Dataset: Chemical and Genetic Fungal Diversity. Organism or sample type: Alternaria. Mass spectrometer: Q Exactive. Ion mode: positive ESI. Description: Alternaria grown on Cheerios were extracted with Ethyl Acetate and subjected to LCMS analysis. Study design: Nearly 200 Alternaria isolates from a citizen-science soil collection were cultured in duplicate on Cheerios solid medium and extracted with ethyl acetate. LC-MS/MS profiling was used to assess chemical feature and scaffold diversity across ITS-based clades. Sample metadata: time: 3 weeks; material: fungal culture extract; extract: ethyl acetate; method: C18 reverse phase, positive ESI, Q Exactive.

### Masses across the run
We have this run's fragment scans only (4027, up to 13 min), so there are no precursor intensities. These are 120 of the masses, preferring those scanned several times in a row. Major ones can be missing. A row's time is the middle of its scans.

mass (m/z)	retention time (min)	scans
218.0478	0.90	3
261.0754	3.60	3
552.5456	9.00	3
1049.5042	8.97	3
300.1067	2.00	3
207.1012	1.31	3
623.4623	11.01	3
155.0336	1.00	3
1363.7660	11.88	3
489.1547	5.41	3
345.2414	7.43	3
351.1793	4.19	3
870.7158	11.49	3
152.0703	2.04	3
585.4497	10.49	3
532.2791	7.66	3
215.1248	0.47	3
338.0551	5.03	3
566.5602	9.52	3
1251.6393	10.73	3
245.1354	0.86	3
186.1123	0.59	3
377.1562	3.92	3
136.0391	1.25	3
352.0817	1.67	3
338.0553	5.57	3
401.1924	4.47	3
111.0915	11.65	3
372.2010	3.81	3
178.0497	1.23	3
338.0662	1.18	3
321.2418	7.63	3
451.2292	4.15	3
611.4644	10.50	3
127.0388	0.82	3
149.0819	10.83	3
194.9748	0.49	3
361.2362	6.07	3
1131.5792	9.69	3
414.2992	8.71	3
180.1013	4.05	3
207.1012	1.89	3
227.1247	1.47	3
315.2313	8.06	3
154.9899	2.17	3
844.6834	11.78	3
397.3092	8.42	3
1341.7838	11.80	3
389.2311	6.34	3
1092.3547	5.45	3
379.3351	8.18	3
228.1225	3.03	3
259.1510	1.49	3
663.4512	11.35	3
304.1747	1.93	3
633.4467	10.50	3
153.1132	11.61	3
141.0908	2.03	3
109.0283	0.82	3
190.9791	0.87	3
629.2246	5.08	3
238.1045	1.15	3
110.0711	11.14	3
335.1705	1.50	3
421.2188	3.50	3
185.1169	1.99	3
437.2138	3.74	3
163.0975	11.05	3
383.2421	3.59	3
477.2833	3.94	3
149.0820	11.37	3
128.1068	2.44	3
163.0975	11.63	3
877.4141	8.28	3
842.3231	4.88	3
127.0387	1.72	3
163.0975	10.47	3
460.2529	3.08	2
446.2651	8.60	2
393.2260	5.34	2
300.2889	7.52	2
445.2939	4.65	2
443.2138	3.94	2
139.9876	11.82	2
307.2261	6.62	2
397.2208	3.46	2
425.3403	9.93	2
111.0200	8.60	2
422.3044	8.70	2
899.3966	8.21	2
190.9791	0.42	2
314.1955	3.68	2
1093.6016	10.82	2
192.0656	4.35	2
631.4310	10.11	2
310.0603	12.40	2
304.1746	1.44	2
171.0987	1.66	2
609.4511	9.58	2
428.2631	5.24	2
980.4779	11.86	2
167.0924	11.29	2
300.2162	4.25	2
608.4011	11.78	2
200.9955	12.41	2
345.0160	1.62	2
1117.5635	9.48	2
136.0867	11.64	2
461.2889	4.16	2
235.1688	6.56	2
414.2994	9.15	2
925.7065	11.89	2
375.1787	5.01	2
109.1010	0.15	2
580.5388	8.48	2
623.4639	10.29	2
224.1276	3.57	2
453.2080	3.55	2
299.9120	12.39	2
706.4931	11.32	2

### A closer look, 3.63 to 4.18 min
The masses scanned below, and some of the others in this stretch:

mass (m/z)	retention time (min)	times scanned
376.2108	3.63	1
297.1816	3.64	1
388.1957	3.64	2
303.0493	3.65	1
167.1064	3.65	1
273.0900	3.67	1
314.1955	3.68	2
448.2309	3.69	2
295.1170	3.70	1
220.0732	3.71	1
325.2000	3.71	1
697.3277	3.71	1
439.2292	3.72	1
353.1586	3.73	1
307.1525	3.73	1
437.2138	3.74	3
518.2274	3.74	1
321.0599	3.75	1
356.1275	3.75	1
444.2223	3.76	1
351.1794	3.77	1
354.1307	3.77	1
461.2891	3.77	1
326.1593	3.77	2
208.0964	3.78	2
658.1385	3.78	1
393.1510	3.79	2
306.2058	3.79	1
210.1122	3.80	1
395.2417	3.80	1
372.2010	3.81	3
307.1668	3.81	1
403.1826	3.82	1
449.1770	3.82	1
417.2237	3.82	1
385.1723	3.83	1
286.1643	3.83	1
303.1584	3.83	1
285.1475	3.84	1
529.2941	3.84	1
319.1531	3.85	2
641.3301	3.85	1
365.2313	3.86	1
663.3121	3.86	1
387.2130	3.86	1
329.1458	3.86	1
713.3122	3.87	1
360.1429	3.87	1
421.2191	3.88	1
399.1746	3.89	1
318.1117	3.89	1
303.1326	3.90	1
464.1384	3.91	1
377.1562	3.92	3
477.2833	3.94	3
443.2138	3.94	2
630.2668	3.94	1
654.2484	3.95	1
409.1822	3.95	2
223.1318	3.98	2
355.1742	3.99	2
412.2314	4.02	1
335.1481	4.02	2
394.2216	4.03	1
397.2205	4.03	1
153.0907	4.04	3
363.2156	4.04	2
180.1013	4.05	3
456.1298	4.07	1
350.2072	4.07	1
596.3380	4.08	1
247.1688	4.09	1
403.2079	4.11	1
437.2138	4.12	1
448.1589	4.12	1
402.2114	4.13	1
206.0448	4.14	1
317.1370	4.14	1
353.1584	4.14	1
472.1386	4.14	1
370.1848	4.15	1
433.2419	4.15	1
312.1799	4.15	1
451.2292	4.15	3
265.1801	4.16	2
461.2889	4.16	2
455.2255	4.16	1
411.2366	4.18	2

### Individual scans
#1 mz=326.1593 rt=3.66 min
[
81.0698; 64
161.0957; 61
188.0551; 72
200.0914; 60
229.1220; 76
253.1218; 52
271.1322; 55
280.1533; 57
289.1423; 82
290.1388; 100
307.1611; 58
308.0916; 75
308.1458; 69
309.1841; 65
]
Ion formula C16H24NO6+; adduct and structure open. Confidence 0.93.
Annotated peaks:
290.1388: C16H20NO4+ (loss of 2 H2O)
280.1533: C15H22NO4+ (loss of CH2O2)
229.1220: C15H17O2+
200.0914: C9H14NO4+
188.0551: C7H10NO5+
161.0957: C11H13O+
81.0698: C6H9+

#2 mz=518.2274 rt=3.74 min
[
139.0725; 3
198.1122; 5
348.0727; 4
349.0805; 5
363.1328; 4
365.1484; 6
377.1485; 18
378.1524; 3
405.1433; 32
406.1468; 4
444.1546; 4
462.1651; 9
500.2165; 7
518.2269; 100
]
Tentative formulas, best first: C29H32N3O6+ 0.79. The first would be C29H31N3O6 as [M+H]+. Under C29H32N3O6+: assigned ions: 500.2165 C29H30N3O5+, 462.1651 C25H24N3O6+, 444.1546 C25H22N3O5+, 405.1433 C23H21N2O5+, 377.1485 C22H21N2O4+, 365.1484 C21H21N2O4+, 363.1328 C21H19N2O4+, 349.0805 C19H13N2O5+, 198.1122 C10H16NO3+. Losses from the precursor: H2O to 500.2165, C4H8 to 462.1651.

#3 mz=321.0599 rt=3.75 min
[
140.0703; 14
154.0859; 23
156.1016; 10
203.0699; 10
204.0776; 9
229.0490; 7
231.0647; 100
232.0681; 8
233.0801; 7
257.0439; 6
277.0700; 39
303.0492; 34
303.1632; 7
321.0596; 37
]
Tentatively alternarian acid, COc1cc(O)c(C(=O)O)c(-c2c(C)cc(C(=O)O)oc2=O)c1 or a related isomer (C15H12O8, [M+H]+). Confidence 0.54.
Annotated peaks:
321.0596: C15H13O8+ precursor
303.0492: C15H11O7+ (loss of H2O)
277.0700: C14H13O6+ (loss of CO2)
257.0439: C14H9O5+ (loss of CH2O2 + H2O)
233.0801: C13H13O4+ (loss of C2O4)
231.0647: C13H11O4+ (loss of C2H2O4)
229.0490: C13H9O4+ (loss of C2H4O4)
203.0699: C12H11O3+
Structure candidates for C15H12O8 [M+H]+, most likely first:
alternarian acid, COc1cc(O)c(C(=O)O)c(-c2c(C)cc(C(=O)O)oc2=O)c1 0.10
Alternatain B, COc1cc(O)c(C(=O)O)c(-c2cc(=O)oc(C(=O)O)c2C)c1 0.05
other 0.85

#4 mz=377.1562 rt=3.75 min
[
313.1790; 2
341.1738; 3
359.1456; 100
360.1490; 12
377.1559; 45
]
Ion C18H26NaO7+, likely [M+Na]+ of C18H26O7; structure open. Confidence 0.95.
Annotated peaks:
377.1559: C18H26NaO7+ precursor
359.1456: C18H24NaO6+ (loss of H2O)

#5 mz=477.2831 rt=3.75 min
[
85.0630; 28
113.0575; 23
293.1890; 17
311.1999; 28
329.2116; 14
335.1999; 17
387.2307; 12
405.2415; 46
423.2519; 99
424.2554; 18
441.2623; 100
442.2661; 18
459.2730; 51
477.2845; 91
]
Ion formula C27H41O7+; adduct and structure open. Confidence 1.00.
Annotated peaks:
477.2845: C27H41O7+ precursor
459.2730: C27H39O6+ (loss of H2O)
441.2623: C27H37O5+ (loss of 2 H2O)
423.2519: C27H35O4+ (loss of 3 H2O)
405.2415: C27H33O3+
387.2307: C27H31O2+
329.2116: C21H29O3+
311.1999: C21H27O2+

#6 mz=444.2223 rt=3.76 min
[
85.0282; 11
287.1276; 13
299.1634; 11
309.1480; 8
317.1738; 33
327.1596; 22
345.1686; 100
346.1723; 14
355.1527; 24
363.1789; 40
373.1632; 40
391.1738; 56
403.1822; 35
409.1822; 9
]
Ion formula C21H34NO9+; adduct and structure open. Confidence 0.98.
Annotated peaks:
403.1822: C18H29NO9+•
391.1738: C21H27O7+ (loss of 2 H2O + NH3)
373.1632: C21H25O6+
363.1789: C20H27O6+
355.1527: C21H23O5+
345.1686: C20H25O5+
327.1596: C20H23O4+
317.1738: C19H25O4+
309.1480: C20H21O3+
299.1634: C19H23O3+
85.0282: C4H5O2+

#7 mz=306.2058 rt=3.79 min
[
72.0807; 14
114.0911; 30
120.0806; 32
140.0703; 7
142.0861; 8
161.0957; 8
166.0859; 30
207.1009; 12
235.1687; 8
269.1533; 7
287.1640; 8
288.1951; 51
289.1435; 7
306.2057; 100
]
Ion formula C18H28NO3+; adduct and structure open. Confidence 1.00.
Annotated peaks:
306.2057: C18H28NO3+ precursor
288.1951: C18H26NO2+ (loss of H2O)
235.1687: C15H23O2+ (loss of C3H5NO)
207.1009: C12H15O3+ (loss of C6H13N)
166.0859: C9H12NO2+
161.0957: C11H13O+
142.0861: C7H12NO2+
140.0703: C7H10NO2+
120.0806: C8H10N+
114.0911: C6H12NO+
72.0807: C4H10N+

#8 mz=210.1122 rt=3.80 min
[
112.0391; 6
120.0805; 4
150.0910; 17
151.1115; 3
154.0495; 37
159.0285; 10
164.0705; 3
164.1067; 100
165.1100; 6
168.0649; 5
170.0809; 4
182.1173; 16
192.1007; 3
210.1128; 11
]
Ion formula C11H16NO3+; adduct and structure open. Confidence 1.00.
Annotated peaks:
210.1128: C11H16NO3+ precursor
182.1173: C10H16NO2+ (loss of CO)
170.0809: C8H12NO3+ (loss of C3H4)
168.0649: C8H10NO3+ (loss of C3H6)
164.1067: C10H14NO+ (loss of CH2O2)
154.0495: C7H8NO3+ (loss of C4H8)
150.0910: C9H12NO+ (loss of C2H4O2)
112.0391: C5H6NO2+ (loss of C6H10O)

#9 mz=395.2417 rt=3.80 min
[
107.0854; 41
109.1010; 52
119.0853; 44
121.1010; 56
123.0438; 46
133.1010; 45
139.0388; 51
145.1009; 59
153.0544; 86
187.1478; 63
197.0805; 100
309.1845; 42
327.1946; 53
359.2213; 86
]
Ion formula C22H35O6+; adduct and structure open. Confidence 0.99. Likely class: Prenol lipids.
Annotated peaks:
359.2213: C22H31O4+ (loss of 2 H2O)
327.1946: C21H27O3+
309.1845: C21H25O2+
197.0805: C10H13O4+
187.1478: C14H19+
153.0544: C8H9O3+
145.1009: C11H13+
139.0388: C7H7O3+
133.1010: C10H13+
123.0438: C7H7O2+
119.0853: C9H11+
109.1010: C8H13+
107.0854: C8H11+

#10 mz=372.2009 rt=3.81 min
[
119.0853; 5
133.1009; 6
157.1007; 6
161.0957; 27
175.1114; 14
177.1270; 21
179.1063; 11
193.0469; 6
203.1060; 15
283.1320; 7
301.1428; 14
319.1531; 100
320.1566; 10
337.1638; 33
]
Ion C18H30NO7+, likely [M+NH4]+ of C18H26O7; structure open. Confidence 0.98.
Annotated peaks:
337.1638: C18H25O6+ (loss of H2O + NH3)
319.1531: C18H23O5+ (loss of 2 H2O + NH3)
301.1428: C18H21O4+
283.1320: C18H19O3+
203.1060: C13H15O2+
179.1063: C11H15O2+
177.1270: C12H17O+
175.1114: C12H15O+
161.0957: C11H13O+
157.1007: C12H13+
133.1009: C10H13+
119.0853: C9H11+

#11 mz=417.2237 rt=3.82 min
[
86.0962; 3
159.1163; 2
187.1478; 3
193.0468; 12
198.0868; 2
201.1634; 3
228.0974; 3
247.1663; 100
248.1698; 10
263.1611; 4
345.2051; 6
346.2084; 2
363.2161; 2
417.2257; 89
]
Ion C22H34NaO6+, likely [M+Na]+ of C22H34O6; structure open. Confidence 0.94. Likely class: Prenol lipids.
Annotated peaks:
417.2257: C22H34NaO6+ precursor
345.2051: C21H29O4+
247.1663: C14H24NaO2+
193.0468: C8H10NaO4+
Structure candidates for C22H34O6 [M+Na]+, most likely first:
Guignardone W, COC1CC(O)C2=C(CC3C(C(C)=CCC(O)C(C)(C)O)CCC3(C)O2)C1=O 0.44
other 0.56

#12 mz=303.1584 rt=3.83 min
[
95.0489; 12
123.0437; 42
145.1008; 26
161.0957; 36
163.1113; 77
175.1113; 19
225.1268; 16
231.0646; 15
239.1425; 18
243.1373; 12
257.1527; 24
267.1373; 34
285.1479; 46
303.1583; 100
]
Ion formula C18H23O4+; adduct and structure open. Confidence 1.00.
Annotated peaks:
303.1583: C18H23O4+ precursor
285.1479: C18H21O3+ (loss of H2O)
267.1373: C18H19O2+ (loss of 2 H2O)
257.1527: C17H21O2+ (loss of CH2O2)
243.1373: C16H19O2+ (loss of C2H4O2)
239.1425: C17H19O+ (loss of CH2O2 + H2O)
231.0646: C13H11O4+ (loss of C5H12)
225.1268: C16H17O+ (loss of C2H6O3)
175.1113: C12H15O+
163.1113: C11H15O+
161.0957: C11H13O+
145.1008: C11H13+
123.0437: C7H7O2+
95.0489: C6H7O+

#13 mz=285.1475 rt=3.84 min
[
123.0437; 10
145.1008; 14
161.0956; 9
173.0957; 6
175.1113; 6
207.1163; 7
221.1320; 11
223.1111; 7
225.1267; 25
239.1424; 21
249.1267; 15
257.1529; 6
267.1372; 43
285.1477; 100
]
Ion formula C18H21O3+; adduct and structure open. Confidence 1.00.
Annotated peaks:
285.1477: C18H21O3+ precursor
267.1372: C18H19O2+ (loss of H2O)
257.1529: C17H21O2+ (loss of CO)
249.1267: C18H17O+ (loss of 2 H2O)
239.1424: C17H19O+ (loss of CH2O2)
225.1267: C16H17O+ (loss of C2H4O2)
223.1111: C16H15O+ (loss of C2H6O2)
221.1320: C17H17+ (loss of CH2O2 + H2O)
207.1163: C16H15+ (loss of C2H6O3)
175.1113: C12H15O+
173.0957: C12H13O+
161.0956: C11H13O+
145.1008: C11H13+
123.0437: C7H7O2+

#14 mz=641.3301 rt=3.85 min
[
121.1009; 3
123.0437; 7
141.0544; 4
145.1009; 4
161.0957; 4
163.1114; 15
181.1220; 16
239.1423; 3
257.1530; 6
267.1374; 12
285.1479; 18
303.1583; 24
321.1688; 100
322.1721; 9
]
Ion formula C36H49O10+; adduct and structure open. Confidence 0.93.
Annotated peaks:
321.1688: C18H25O5+
303.1583: C18H23O4+
285.1479: C18H21O3+
267.1374: C18H19O2+
257.1530: C17H21O2+
181.1220: C11H17O2+
163.1114: C11H15O+
145.1009: C11H13+
123.0437: C7H7O2+

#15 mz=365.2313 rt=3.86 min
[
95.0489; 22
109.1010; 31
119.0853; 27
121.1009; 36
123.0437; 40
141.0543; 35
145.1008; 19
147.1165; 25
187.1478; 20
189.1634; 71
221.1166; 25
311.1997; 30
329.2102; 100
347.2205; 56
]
Ion formula C21H33O5+; adduct and structure open. Confidence 1.00.
Annotated peaks:
347.2205: C21H31O4+ (loss of H2O)
329.2102: C21H29O3+ (loss of 2 H2O)
311.1997: C21H27O2+ (loss of 3 H2O)
221.1166: C13H17O3+
189.1634: C14H21+
187.1478: C14H19+
147.1165: C11H15+
145.1008: C11H13+
141.0543: C7H9O3+
123.0437: C7H7O2+
119.0853: C9H11+
109.1010: C8H13+
95.0489: C6H7O+

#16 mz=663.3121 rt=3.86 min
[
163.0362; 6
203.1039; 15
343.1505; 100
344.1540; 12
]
Ion formula C36H48NaO10+; adduct and structure open. Confidence 0.92.
Annotated peaks:
343.1505: C18H24NaO5+
203.1039: C11H16NaO2+
163.0362: C7H8NaO3+

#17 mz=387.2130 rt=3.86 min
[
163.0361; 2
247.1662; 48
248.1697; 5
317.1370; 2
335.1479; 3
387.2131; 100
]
Ion C21H32NaO5+, likely [M+Na]+ of C21H32O5; structure open. Confidence 0.98.
Annotated peaks:
387.2131: C21H32NaO5+ precursor
247.1662: C14H24NaO2+
Structure candidates for C21H32O5 [M+Na]+, most likely first:
Talarolutin B, CC1CC(=O)C2=C(O1)OC1(C)CCC3C(C)(C)C(O)CC(O)C3(C)C1C2 0.22
Tricycloalternarene 6a, CC(CCC(O)C(C)(C)O)C1=CCC2(C)OC3=C(CC12)C(=O)CCC3O 0.11
Tricycloalternarene E, CC(CO)CCCC(C)C1=CCC2(C)OC3=C(CC12O)C(=O)C(O)CC3 0.11
Tricycloalternarene 6b, CC(CCC(O)C(C)(C)O)C1=CCC2(C)OC3=C(CC12)C(=O)C(O)CC3 0.08
other 0.48

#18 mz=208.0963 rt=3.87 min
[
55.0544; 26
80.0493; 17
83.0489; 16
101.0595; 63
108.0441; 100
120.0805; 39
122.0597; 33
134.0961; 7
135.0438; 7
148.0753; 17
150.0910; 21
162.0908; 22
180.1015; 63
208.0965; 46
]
Ion formula C11H14NO3+; adduct and structure open. Confidence 0.99.
Annotated peaks:
208.0965: C11H14NO3+ precursor
180.1015: C10H14NO2+ (loss of CO)
162.0908: C10H12NO+ (loss of CH2O2)
150.0910: C9H12NO+ (loss of C2H2O2)
148.0753: C9H10NO+ (loss of C2H4O2)
135.0438: C8H7O2+ (loss of C3H7NO)
134.0961: C9H12N+ (loss of C2H2O3)
122.0597: C7H8NO+ (loss of C4H6O2)
120.0805: C8H10N+ (loss of C3H4O3)
108.0441: C6H6NO+
101.0595: C5H9O2+
83.0489: C5H7O+
80.0493: C5H6N+
55.0544: C4H7+
Structure candidates, most likely first:
5-[2-formyl-5-(hydroxymethyl)pyrrol-1-yl]pentanoic acid, O=Cc1ccc(CO)n1CCCCC(=O)O as [M+H-H2O]+ (in silico) 0.06
CC(C)C1C(=O)OCc2ccc(C=O)n21 as [M+H]+ 0.06
CC(CC(=O)O)Cn1c(C=O)ccc1CO as [M+H-H2O]+ (in silico) 0.03
other 0.85

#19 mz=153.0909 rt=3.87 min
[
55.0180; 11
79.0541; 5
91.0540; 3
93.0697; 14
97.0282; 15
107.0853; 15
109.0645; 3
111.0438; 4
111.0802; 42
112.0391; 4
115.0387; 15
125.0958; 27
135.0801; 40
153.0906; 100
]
Ion formula C9H13O2+; adduct and structure open. Confidence 1.00.
Annotated peaks:
153.0906: C9H13O2+ precursor
135.0801: C9H11O+ (loss of H2O)
125.0958: C8H13O+ (loss of CO)
111.0802: C7H11O+ (loss of C2H2O)
111.0438: C6H7O2+ (loss of C3H6)
109.0645: C7H9O+ (loss of C2H4O)
107.0853: C8H11+ (loss of CH2O2)
97.0282: C5H5O2+ (loss of C4H8)
93.0697: C7H9+ (loss of C2H4O2)
91.0540: C7H7+ (loss of C2H6O2)
79.0541: C6H7+ (loss of C3H6O2)
55.0180: C3H3O+ (loss of C6H10O)

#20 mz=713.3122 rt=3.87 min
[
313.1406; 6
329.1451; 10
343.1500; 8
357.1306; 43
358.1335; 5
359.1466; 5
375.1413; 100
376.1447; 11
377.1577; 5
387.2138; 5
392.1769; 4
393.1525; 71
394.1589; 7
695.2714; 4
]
Ion formula probably C36H50NaO13+. Confidence 0.58.
Annotated peaks:
387.2138: C21H32NaO5+
375.1413: C18H24NaO7+
359.1466: C18H24NaO6+
357.1306: C18H22NaO6+
343.1500: C18H24NaO5+
313.1406: C17H22NaO4+

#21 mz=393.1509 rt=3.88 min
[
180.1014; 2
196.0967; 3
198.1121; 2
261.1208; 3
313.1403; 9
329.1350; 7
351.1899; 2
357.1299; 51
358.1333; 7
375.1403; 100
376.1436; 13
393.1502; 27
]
Ion C18H26NaO8+, likely [M+Na]+ of C18H26O8; structure open. Confidence 0.97.
Annotated peaks:
393.1502: C18H26NaO8+ precursor
375.1403: C18H24NaO7+ (loss of H2O)
329.1350: C17H22NaO5+ (loss of CH2O2 + H2O)
313.1403: C17H22NaO4+ (loss of CH4O4)
Structure candidates for C18H26O8 [M+Na]+, most likely first:
O=C(O)C1CCC(CCC2CCC(C(=O)O)C(C(=O)O)C2)CC1C(=O)O 0.07
O=C(O)CCC1(CCC(=O)O)C=CCCC1(CCC(=O)O)CCC(=O)O (in silico) 0.05
C=CCCCCCCCCC1CC2(OC(=O)C(O)C2(O)C(=O)O)C(=O)O1 0.04
CC(C1CCCC(C(=O)O)C1C(=O)O)C1CCCC(C(=O)O)C1C(=O)O 0.04
other 0.80

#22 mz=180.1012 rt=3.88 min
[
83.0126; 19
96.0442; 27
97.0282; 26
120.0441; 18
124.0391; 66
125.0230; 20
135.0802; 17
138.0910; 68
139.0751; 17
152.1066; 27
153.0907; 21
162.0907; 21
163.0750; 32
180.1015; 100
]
Ion formula probably C10H14NO2+. Confidence 0.87.
Annotated peaks:
180.1015: C10H14NO2+ precursor
163.0750: C10H11O2+ (loss of NH3)
162.0907: C10H12NO+ (loss of H2O)
153.0907: C9H13O2+ (loss of HCN)
152.1066: C9H14NO+ (loss of CO)
139.0751: C8H11O2+ (loss of C2H3N)
138.0910: C8H12NO+ (loss of C2H2O)
135.0802: C9H11O+ (loss of CH3NO)
124.0391: C6H6NO2+ (loss of C4H8)
120.0441: C7H6NO+ (loss of C3H8O)
97.0282: C5H5O2+ (loss of C5H9N)
96.0442: C5H6NO+ (loss of C5H8O)
83.0126: C4H3O2+ (loss of C6H11N)

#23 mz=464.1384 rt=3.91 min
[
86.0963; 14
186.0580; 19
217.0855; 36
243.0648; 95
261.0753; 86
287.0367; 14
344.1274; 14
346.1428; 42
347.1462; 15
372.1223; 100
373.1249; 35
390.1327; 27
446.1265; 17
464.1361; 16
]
By mass alone: 86.0963 C5H12N+.

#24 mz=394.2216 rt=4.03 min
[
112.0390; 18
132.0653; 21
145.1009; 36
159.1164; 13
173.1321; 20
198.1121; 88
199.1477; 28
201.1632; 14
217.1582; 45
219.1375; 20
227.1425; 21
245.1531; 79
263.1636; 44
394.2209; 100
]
Ion formula C21H32NO6+; adduct and structure open. Confidence 1.00.
Annotated peaks:
394.2209: C21H32NO6+ precursor
263.1636: C16H23O3+
245.1531: C16H21O2+
227.1425: C16H19O+
219.1375: C14H19O2+
217.1582: C15H21O+
201.1632: C15H21+
199.1477: C15H19+
198.1121: C10H16NO3+
173.1321: C13H17+
159.1164: C12H15+
145.1009: C11H13+
132.0653: C5H10NO3+
112.0390: C5H6NO2+

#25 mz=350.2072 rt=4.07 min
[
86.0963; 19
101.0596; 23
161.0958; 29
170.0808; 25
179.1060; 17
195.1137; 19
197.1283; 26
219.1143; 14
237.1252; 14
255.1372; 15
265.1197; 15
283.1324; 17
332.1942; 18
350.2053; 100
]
Tentative formulas, best first: C18H28N3O4+ 0.12. By mass alone: 170.0808 C8H12NO3+, 101.0596 C5H9O2+, 86.0963 C5H12N+. Commonly read as 86.0963 (leucine or isoleucine immonium), though other structures fit.

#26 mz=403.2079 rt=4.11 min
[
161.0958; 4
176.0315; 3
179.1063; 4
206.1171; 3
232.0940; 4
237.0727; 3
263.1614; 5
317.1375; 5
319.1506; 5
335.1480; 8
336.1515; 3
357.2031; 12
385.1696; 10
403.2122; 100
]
Losses from the precursor: CH2O2 to 357.2031.

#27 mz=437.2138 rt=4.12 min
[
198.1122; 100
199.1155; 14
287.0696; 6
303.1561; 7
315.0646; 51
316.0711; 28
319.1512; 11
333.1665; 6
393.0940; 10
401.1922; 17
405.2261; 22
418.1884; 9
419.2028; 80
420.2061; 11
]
Ion C21H34NaO8+, likely [M+Na]+ of C21H34O8; structure open.

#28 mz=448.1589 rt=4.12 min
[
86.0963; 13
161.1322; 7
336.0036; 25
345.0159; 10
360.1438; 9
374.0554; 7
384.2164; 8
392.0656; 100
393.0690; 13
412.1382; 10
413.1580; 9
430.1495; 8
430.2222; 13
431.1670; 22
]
Losses from the precursor: 2 H2O to 412.1382. By mass alone: 161.1322 C12H17+, 86.0963 C5H12N+.

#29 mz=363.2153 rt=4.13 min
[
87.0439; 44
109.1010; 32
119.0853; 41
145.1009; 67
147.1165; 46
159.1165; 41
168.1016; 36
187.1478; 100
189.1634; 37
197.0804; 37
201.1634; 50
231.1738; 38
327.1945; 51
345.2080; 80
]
Ion C21H31O5+, likely [M+H]+ of C21H30O5; structure open. Confidence 0.78.
Annotated peaks:
327.1945: C21H27O3+ (loss of 2 H2O)
231.1738: C16H23O+
201.1634: C15H21+
197.0804: C10H13O4+
189.1634: C14H21+
187.1478: C14H19+
159.1165: C12H15+
147.1165: C11H15+
145.1009: C11H13+
119.0853: C9H11+
109.1010: C8H13+
87.0439: C4H7O2+

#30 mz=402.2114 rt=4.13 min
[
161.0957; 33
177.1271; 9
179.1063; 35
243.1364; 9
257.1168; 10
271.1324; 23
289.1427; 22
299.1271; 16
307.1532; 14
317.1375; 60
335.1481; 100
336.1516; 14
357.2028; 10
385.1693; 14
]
Ion C19H32NO8+, likely [M+NH4]+ of C19H28O8; structure open. Confidence 0.95.
Annotated peaks:
335.1481: C18H23O6+
317.1375: C18H21O5+
307.1532: C17H23O5+
299.1271: C18H19O4+
289.1427: C17H21O4+
271.1324: C17H19O3+
257.1168: C16H17O3+
179.1063: C11H15O2+
177.1271: C12H17O+
161.0957: C11H13O+

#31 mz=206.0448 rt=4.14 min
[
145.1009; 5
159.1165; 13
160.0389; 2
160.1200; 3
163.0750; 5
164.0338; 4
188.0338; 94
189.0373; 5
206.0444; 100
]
Ion C10H8NO4+, likely [M+H]+ of C10H7NO4; structure open. Confidence 0.74.
Annotated peaks:
206.0444: C10H8NO4+ precursor
188.0338: C10H6NO3+ (loss of H2O)
164.0338: C8H6NO3+ (loss of C2H2O)

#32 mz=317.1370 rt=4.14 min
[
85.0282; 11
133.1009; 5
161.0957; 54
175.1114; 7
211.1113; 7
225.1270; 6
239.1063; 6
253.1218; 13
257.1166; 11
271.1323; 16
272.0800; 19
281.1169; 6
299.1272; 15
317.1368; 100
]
Losses from the precursor: H2O to 299.1272, C2H7N to 272.0800, CH2O2 to 271.1323, CH2O2 + H2O to 253.1218. By mass alone: 133.1009 C10H13+, 85.0282 C4H5O2+.

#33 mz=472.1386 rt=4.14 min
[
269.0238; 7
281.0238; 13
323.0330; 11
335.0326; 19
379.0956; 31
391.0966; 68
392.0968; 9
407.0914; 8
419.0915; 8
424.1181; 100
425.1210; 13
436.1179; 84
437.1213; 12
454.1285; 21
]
Losses from the precursor: H2O to 454.1285, 2 H2O to 436.1179.

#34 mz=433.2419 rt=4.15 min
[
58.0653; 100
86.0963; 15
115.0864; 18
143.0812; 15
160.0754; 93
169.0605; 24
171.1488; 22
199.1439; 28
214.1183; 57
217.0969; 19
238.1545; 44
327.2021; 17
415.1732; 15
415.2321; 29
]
Tentatively CC(C)CC1NC(=O)C(C)N(C)C(=O)CNC(=O)C(C(O)c2ccccc2)N(C)C1=O or a related isomer (C22H32N4O5, [M+H]+). Confidence 0.65. Likely class: Carboxylic acids and derivatives.
Annotated peaks:
415.2321: C22H31N4O4+ (loss of H2O)
327.2021: C15H27N4O4+
238.1545: C12H20N3O2+
217.0969: C12H13N2O2+
214.1183: C9H16N3O3+
199.1439: C10H19N2O2+
171.1488: C9H19N2O+
169.0605: C7H9N2O3+
160.0754: C10H10NO+
143.0812: C6H11N2O2+
115.0864: C5H11N2O+
86.0963: C5H12N+
58.0653: C3H8N+

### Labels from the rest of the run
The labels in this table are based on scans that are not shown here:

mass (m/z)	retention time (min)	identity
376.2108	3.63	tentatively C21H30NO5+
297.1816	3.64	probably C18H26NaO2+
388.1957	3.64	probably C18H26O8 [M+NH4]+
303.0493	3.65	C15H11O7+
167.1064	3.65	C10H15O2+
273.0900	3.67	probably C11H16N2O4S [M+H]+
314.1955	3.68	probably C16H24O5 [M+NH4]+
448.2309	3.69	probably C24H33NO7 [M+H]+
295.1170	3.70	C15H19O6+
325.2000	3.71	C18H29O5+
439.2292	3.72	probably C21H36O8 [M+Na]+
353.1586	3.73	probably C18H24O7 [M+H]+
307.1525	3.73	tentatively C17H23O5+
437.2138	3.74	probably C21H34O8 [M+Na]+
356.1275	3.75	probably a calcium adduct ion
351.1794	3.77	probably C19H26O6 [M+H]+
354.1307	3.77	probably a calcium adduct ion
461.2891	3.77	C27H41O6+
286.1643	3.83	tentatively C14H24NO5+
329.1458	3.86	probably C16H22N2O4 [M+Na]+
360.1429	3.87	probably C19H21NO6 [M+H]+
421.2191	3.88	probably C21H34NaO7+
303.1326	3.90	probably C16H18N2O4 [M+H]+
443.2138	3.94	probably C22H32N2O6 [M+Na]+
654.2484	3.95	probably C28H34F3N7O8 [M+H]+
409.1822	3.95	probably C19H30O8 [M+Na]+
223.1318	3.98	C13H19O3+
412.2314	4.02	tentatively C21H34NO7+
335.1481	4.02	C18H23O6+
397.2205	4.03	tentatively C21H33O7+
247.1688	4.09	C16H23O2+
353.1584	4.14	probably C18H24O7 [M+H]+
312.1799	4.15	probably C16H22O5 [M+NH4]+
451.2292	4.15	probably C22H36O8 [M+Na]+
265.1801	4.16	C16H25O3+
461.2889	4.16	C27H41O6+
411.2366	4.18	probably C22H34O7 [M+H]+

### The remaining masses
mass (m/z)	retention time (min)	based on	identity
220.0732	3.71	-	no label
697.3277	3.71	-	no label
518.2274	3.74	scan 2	no label
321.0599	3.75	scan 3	tentatively alternarian acid or an isomer, C15H12O8 [M+H]+
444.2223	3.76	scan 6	C21H34NO9+
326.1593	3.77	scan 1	C16H24NO6+
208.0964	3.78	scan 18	C11H14NO3+
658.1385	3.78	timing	probably [2M+NH4]+ of the molecule that gives 321.0599 (tentatively alternarian acid or an isomer)
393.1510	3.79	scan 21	probably C18H26O8 [M+Na]+
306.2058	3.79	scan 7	C18H28NO3+
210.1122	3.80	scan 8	C11H16NO3+
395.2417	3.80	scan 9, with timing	probably [M+H]+ of the molecule that gives 417.2237 (C22H34O6)
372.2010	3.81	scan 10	probably C18H26O7 [M+NH4]+
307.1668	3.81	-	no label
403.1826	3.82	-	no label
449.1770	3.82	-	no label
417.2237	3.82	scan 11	probably C22H34O6 [M+Na]+
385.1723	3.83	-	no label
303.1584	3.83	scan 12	C18H23O4+
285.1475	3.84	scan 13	C18H21O3+
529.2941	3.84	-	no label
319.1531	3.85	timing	probably [M+H-2H2O]+ of the molecule that gives 372.2010 (C18H26O7)
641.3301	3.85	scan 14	C36H49O10+
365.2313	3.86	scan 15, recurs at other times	C21H33O5+ (perhaps background, or a peak's tail)
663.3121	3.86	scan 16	C36H48NaO10+
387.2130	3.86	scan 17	probably C21H32O5 [M+Na]+
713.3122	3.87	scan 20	tentatively C36H50NaO13+
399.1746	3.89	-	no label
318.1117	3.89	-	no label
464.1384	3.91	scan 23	no label
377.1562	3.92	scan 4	probably C18H26O7 [M+Na]+
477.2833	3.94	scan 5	C27H41O7+
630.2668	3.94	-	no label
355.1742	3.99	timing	probably [M+H]+ of the molecule that gives 377.1562 (C18H26O7)
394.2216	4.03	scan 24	C21H32NO6+
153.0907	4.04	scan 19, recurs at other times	C9H13O2+ (perhaps background, or a peak's tail)
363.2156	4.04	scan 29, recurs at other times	probably C21H30O5 [M+H]+ (perhaps background, or a peak's tail)
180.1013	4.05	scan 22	tentatively C10H14NO2+
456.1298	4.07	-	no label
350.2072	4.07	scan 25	no label
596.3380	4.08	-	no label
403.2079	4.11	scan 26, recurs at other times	no label (perhaps background, or a peak's tail)
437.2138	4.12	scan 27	probably C21H34O8 [M+Na]+
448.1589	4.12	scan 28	no label
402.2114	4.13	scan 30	probably C19H28O8 [M+NH4]+
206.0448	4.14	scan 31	probably C10H7NO4 [M+H]+
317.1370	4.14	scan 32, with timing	probably [M+H-2H2O]+ of the molecule that gives 353.1584 (C18H24O7)
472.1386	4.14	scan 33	no label
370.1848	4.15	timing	probably [M+NH4]+ of the molecule that gives 353.1584 (C18H24O7)
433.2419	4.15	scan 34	tentatively CC(C)CC1NC(=O)C(C)N(C)C(=O)CNC(=O)C(C(O)c2ccccc2)N(C)C1=O or an isomer, C22H32N4O5 [M+H]+
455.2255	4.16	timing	probably [M+Na]+ of the molecule that gives 433.2419 (C22H32N4O5)

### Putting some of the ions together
- At 3.75 min, 2 masses probably come from one molecule, tentatively alternarian acid or an isomer (C15H12O8): 321.0599 [M+H]+ and 658.1385 [2M+NH4]+.
- At 3.81 min, 2 masses probably come from one molecule, C18H26O7: 372.2010 [M+NH4]+ and 319.1531 [M+H-2H2O]+.
- At 3.82 min, 2 masses probably come from one molecule, C22H34O6: 417.2237 [M+Na]+ and 395.2417 [M+H]+.
- At 3.92 min, 2 masses probably come from one molecule, C18H26O7: 377.1562 [M+Na]+ and 355.1742 [M+H]+.
- At 4.14 min, 3 masses probably come from one molecule, C18H24O7: 353.1584 [M+H]+, 370.1848 [M+NH4]+ and 317.1370 [M+H-2H2O]+.
- At 4.15 min, 2 masses probably come from one molecule, tentatively CC(C)CC1NC(=O)C(C)N(C)C(=O)CNC(=O)C(C(O)c2ccccc2)N(C)C1=O or an isomer (C22H32N4O5): 433.2419 [M+H]+ and 455.2255 [M+Na]+.